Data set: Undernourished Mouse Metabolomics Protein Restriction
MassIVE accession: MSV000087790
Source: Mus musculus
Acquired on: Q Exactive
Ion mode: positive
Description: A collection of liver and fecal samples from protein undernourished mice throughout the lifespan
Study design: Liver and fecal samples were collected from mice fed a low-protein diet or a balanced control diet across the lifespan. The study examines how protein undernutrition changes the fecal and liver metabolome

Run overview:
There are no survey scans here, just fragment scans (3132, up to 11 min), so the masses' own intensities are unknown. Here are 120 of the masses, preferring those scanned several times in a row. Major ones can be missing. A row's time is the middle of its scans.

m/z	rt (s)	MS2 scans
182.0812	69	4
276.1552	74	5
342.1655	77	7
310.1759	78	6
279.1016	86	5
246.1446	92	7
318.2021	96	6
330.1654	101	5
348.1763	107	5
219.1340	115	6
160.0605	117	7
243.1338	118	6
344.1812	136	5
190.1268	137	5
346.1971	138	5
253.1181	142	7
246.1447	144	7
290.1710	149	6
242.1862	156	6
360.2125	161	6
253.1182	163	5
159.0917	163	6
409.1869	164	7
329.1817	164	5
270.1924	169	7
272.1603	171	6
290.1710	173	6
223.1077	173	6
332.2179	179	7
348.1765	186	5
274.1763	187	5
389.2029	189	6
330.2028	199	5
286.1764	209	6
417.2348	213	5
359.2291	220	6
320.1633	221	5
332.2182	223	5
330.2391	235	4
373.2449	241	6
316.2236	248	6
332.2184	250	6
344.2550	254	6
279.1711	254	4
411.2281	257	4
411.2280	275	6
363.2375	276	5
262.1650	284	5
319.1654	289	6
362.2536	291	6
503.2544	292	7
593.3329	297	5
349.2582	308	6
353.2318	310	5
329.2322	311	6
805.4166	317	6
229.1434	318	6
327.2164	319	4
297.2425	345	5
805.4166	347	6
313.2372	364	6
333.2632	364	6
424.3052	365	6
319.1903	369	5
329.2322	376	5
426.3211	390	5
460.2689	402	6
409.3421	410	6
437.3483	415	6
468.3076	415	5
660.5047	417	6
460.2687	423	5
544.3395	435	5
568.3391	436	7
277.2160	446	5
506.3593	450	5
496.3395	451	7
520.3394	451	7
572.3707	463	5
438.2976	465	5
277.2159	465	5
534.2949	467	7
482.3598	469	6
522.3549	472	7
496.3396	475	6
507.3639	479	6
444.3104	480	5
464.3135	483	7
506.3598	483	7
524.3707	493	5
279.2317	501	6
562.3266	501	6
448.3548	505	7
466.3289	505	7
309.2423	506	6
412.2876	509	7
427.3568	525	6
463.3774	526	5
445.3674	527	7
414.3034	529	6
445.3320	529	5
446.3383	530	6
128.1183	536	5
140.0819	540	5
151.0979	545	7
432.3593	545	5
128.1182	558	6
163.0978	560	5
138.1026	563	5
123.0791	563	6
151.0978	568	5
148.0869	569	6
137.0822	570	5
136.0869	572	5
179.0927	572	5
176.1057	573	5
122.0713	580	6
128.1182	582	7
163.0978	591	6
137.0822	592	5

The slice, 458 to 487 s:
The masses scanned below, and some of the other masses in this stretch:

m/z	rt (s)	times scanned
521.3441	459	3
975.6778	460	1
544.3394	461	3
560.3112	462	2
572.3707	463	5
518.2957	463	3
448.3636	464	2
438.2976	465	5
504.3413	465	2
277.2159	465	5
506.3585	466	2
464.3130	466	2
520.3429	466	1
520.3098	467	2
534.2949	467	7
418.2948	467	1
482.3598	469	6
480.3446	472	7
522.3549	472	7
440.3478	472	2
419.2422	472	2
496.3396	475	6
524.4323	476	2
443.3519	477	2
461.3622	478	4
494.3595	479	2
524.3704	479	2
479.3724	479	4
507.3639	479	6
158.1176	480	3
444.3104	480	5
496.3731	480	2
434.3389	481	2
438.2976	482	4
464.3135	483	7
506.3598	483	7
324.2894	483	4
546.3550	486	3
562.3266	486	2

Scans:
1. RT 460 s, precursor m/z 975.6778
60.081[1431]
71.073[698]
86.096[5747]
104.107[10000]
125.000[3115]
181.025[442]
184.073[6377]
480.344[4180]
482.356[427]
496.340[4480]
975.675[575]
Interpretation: Low-mass fragments fit 104.107 C5H14NO+, 86.096 C5H12N+, 60.081 C3H10N+. Commonly read as 104.107 (choline), though other structures fit. Formula: undetermined. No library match.

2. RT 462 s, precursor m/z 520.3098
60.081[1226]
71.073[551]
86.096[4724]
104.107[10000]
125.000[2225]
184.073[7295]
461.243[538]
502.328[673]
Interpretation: Low-mass fragments fit 104.107 C5H14NO+, 86.096 C5H12N+, 60.081 C3H10N+. Commonly read as 104.107 (choline), though other structures fit. Formula: undetermined. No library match.

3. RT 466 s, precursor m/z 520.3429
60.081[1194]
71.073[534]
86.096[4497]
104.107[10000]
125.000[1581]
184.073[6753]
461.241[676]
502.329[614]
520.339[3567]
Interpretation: Ranked ion formulas (unconfirmed): C33H46NO4+, score 0.85. Assuming C33H46NO4+: assigned product ions: 502.329 C33H44NO3+, 104.107 C5H14NO+, 86.096 C5H12N+, 60.081 C3H10N+. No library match.

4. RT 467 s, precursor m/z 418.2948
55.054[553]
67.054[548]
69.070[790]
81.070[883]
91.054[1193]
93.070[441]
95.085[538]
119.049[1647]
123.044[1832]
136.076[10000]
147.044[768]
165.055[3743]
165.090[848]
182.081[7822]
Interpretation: Ion C25H40NO4+, likely [M+H]+ of C25H39NO4; structure open.
Fragment ions: 182.081: C9H12NO3+; 165.090: C10H13O2+; 165.055: C9H9O3+; 147.044: C9H7O2+; 136.076: C8H10NO+; 123.044: C7H7O2+; 119.049: C8H7O+; 95.085: C7H11+; 93.070: C7H9+; 91.054: C7H7+; 81.070: C6H9+; 69.070: C5H9+; 67.054: C5H7+; 55.054: C4H7+

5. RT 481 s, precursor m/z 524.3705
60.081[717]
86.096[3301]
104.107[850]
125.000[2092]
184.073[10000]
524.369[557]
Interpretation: Fragments are those of a lysophosphatidylcholine. Mass fits LPC 18:0, C26H54NO7P, as [M+H]+.
Fragment ions: 524.369: precursor; 184.073: C5H15NO4P+; 125.000: C2H6O4P+; 104.107: C5H14NO+; 86.096: C5H12N+; 60.081: C3H10N+

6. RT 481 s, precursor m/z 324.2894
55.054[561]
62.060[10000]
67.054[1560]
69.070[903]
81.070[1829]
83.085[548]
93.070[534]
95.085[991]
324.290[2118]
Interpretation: Lipid NAE 18:2 (C20H37NO2, [M+H]+); chains and positions are not fixed.
Fragment ions: 324.290: precursor; 95.085: C7H11+; 93.070: C7H9+; 83.085: C6H11+; 81.070: C6H9+; 69.070: C5H9+; 67.054: C5H7+; 62.060: C2H8NO+; 55.054: C4H7+

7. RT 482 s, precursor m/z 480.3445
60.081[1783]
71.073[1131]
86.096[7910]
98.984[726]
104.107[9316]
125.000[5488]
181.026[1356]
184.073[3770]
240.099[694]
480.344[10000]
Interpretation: The ion is C24H51NO6P+.
Fragment ions: 480.344: precursor; 240.099: C8H19NO5P+; 184.073: C5H15NO4P+; 181.026: C5H10O5P+; 125.000: C2H6O4P+; 104.107: C5H14NO+; 98.984: H4O4P+; 86.096: C5H12N+; 60.081: C3H10N+

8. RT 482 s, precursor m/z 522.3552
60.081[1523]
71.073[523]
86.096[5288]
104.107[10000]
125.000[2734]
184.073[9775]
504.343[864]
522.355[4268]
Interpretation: Lipid: LPC 18:1 (C26H52NO7P, [M+H]+).
Fragment ions: 522.355: precursor; 504.343: C26H51NO6P+; 184.073: C5H15NO4P+; 125.000: C2H6O4P+; 104.107: C5H14NO+; 86.096: C5H12N+; 60.081: C3H10N+

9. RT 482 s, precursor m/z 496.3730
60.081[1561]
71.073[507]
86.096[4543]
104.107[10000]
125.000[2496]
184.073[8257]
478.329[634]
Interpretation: Tentatively the lipid LPC O-17:0 (C25H54NO6P, [M+H]+).
Fragment ions: 184.073: C5H15NO4P+; 125.000: C2H6O4P+; 104.107: C5H14NO+; 86.096: C5H12N+; 60.081: C3H10N+

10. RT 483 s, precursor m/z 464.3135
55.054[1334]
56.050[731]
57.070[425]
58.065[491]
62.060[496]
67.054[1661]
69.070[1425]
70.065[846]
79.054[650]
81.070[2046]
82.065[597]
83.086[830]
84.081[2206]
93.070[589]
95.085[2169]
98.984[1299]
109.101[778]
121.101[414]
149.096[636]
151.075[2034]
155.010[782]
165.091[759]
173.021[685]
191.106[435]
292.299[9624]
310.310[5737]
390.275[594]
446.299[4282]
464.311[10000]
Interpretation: Ion C23H47NO6P+, likely [M+H]+ of C23H46NO6P; structure open.
Fragment ions: 464.311: precursor; 310.310: C20H40NO+; 292.299: C20H38N+; 191.106: C12H15O2+; 173.021: C3H10O6P+; 165.091: C10H13O2+; 155.010: C3H8O5P+; 151.075: C9H11O2+; 149.096: C10H13O+; 121.101: C9H13+; 109.101: C8H13+; 98.984: H4O4P+; 95.085: C7H11+; 93.070: C7H9+; 84.081: C5H10N+; 83.086: C6H11+; 82.065: C5H8N+; 81.070: C6H9+; 79.054: C6H7+; 70.065: C4H8N+; 69.070: C5H9+; 67.054: C5H7+; 62.060: C2H8NO+; 58.065: C3H8N+; 57.070: C4H9+; 56.050: C3H6N+; 55.054: C4H7+
Possible structures for C23H46NO6P [M+H]+ (probability): CCCCCC=CCC=CCCCCCCCCNCCOP(=O)(O)OCC(O)CO (in silico) 13%; not listed 87%

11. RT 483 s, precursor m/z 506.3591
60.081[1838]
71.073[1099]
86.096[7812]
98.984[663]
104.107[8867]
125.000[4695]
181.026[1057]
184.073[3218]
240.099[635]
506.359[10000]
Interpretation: Appears at about the same time as scan 5, and together they fit one molecule, C26H54NO7P, as [M+H]+ there and [M+H-H2O]+ here. The ion is then C26H53NO6P+.
Fragment ions: 506.359: precursor; 240.099: C8H19NO5P+; 184.073: C5H15NO4P+; 181.026: C5H10O5P+; 125.000: C2H6O4P+; 104.107: C5H14NO+; 98.984: H4O4P+; 86.096: C5H12N+; 60.081: C3H10N+

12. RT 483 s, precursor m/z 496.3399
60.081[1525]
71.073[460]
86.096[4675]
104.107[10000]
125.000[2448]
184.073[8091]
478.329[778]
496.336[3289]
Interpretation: Fragments are those of a lysophosphatidylcholine. Mass fits LPC 16:0, C24H50NO7P, as [M+H]+.
Fragment ions: 496.336: precursor; 478.329: C24H49NO6P+; 184.073: C5H15NO4P+; 125.000: C2H6O4P+; 104.107: C5H14NO+; 86.096: C5H12N+; 60.081: C3H10N+

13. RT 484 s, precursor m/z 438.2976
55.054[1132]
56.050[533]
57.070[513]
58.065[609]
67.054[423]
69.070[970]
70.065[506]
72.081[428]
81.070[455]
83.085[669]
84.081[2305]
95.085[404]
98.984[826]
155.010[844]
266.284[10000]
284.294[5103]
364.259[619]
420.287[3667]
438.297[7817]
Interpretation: [M+H]+ of C21H44NO6P. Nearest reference: LPE O-16:1; the fit is partial.
Fragment ions: 438.297: precursor; 420.287: C21H43NO5P+; 284.294: C18H38NO+; 266.284: C18H36N+; 155.010: C3H8O5P+; 98.984: H4O4P+; 95.085: C7H11+; 84.081: C5H10N+; 83.085: C6H11+; 81.070: C6H9+

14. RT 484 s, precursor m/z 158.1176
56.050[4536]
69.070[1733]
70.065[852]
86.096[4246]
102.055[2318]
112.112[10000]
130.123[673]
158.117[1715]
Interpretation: Ion C8H16NO2+, likely [M+H]+ of C8H15NO2; structure open.
Fragment ions: 158.117: precursor; 130.123: C7H16NO+; 112.112: C7H14N+; 102.055: C4H8NO2+; 86.096: C5H12N+; 70.065: C4H8N+; 69.070: C5H9+; 56.050: C3H6N+
Possible structures for C8H15NO2 [M+H]+ (probability): 2-(ethenylamino)-4-methylpentanoic acid, C=CNC(CC(C)C)C(=O)O 13%; 2-methyl-4-(2-methylpropyl)-1,3-oxazolidin-5-one, CC(C)CC1NC(C)OC1=O 4%; not listed 83%

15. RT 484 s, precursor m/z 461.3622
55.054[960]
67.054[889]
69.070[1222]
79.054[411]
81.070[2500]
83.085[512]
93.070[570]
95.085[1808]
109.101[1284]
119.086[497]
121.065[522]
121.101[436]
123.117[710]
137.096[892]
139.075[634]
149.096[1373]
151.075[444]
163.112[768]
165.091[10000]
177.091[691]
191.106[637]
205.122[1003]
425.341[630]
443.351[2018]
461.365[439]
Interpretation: The ion is C29H49O4+.
Fragment ions: 461.365: precursor; 443.351: C29H47O3+; 425.341: C29H45O2+; 205.122: C13H17O2+; 191.106: C12H15O2+; 177.091: C11H13O2+; 165.091: C10H13O2+; 163.112: C11H15O+; 151.075: C9H11O2+; 149.096: C10H13O+; 139.075: C8H11O2+; 137.096: C9H13O+; 123.117: C9H15+; 121.101: C9H13+; 121.065: C8H9O+; 119.086: C9H11+; 109.101: C8H13+; 95.085: C7H11+; 93.070: C7H9+; 83.085: C6H11+; 81.070: C6H9+; 79.054: C6H7+; 69.070: C5H9+; 67.054: C5H7+; 55.054: C4H7+

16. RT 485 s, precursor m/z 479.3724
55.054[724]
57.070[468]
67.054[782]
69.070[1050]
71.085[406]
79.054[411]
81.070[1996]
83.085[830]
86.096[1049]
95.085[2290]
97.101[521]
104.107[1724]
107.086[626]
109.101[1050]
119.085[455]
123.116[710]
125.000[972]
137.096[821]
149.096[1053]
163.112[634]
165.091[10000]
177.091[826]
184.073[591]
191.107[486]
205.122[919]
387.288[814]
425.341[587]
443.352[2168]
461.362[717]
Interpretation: The ion is best explained as C29H51O5+.
Fragment ions: 461.362: C29H49O4+; 443.352: C29H47O3+; 425.341: C29H45O2+; 205.122: C13H17O2+; 191.107: C12H15O2+; 177.091: C11H13O2+; 165.091: C10H13O2+; 163.112: C11H15O+; 149.096: C10H13O+; 137.096: C9H13O+; 123.116: C9H15+; 119.085: C9H11+; 109.101: C8H13+; 107.086: C8H11+; 97.101: C7H13+; 95.085: C7H11+; 83.085: C6H11+; 81.070: C6H9+; 79.054: C6H7+; 71.085: C5H11+; 69.070: C5H9+; 67.054: C5H7+; 57.070: C4H9+; 55.054: C4H7+

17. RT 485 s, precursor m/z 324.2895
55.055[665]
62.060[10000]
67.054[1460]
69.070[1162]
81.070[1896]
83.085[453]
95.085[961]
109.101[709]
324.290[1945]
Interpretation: Lipid NAE 18:2 (C20H37NO2, [M+H]+); chains and positions are not fixed.
Fragment ions: 324.290: precursor; 109.101: C8H13+; 95.085: C7H11+; 83.085: C6H11+; 81.070: C6H9+; 69.070: C5H9+; 67.054: C5H7+; 62.060: C2H8NO+; 55.055: C4H7+

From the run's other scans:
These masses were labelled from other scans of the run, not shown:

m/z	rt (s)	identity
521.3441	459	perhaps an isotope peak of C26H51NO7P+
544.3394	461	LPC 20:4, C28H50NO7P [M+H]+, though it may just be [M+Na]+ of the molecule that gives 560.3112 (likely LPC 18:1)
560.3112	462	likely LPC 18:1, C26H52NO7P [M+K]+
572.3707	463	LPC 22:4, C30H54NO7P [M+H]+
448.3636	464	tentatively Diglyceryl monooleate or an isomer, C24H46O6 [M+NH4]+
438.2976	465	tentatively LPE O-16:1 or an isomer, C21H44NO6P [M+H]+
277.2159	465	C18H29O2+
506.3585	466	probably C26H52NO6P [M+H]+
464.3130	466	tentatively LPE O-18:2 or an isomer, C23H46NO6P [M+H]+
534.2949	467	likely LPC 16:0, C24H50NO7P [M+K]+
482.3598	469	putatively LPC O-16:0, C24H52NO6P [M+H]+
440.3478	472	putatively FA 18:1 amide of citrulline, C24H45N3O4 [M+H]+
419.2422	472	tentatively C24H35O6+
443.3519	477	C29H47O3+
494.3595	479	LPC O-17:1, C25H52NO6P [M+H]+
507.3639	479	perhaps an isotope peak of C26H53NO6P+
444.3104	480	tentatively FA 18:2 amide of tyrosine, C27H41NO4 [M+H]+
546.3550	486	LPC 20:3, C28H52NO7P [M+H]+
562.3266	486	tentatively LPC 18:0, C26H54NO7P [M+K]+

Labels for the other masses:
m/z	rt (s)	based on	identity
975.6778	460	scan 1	unknown
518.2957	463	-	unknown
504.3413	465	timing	probably [M+Na]+ of the molecule that gives 482.3598 (putatively LPC O-16:0)
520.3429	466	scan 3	unknown
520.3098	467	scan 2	unknown
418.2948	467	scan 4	probably C25H39NO4 [M+H]+
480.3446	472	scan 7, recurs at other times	C24H51NO6P+ (perhaps background, or a peak's tail)
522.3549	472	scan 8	LPC 18:1, C26H52NO7P [M+H]+
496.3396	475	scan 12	LPC 16:0, C24H50NO7P [M+H]+
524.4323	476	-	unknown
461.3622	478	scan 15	C29H49O4+
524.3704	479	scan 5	LPC 18:0, C26H54NO7P [M+H]+
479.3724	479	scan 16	C29H51O5+
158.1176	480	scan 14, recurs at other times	probably C8H15NO2 [M+H]+ (perhaps background, or a peak's tail)
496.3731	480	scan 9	tentatively LPC O-17:0, C25H54NO6P [M+H]+
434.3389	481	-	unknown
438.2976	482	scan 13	tentatively LPE O-16:1 or an isomer, C21H44NO6P [M+H]+
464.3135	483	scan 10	probably C23H46NO6P [M+H]+
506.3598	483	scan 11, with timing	probably [M+H-H2O]+ of the molecule that gives 524.3704 (LPC 18:0)
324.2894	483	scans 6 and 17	NAE 18:2, C20H37NO2 [M+H]+

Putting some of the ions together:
- At 469 s, 2 masses probably come from one molecule, putatively LPC O-16:0 (C24H52NO6P): 482.3598 [M+H]+ and 504.3413 [M+Na]+.
- At 479 s, 2 masses probably come from one molecule, LPC 18:0 (C26H54NO7P): 524.3704 [M+H]+ and 506.3598 [M+H-H2O]+.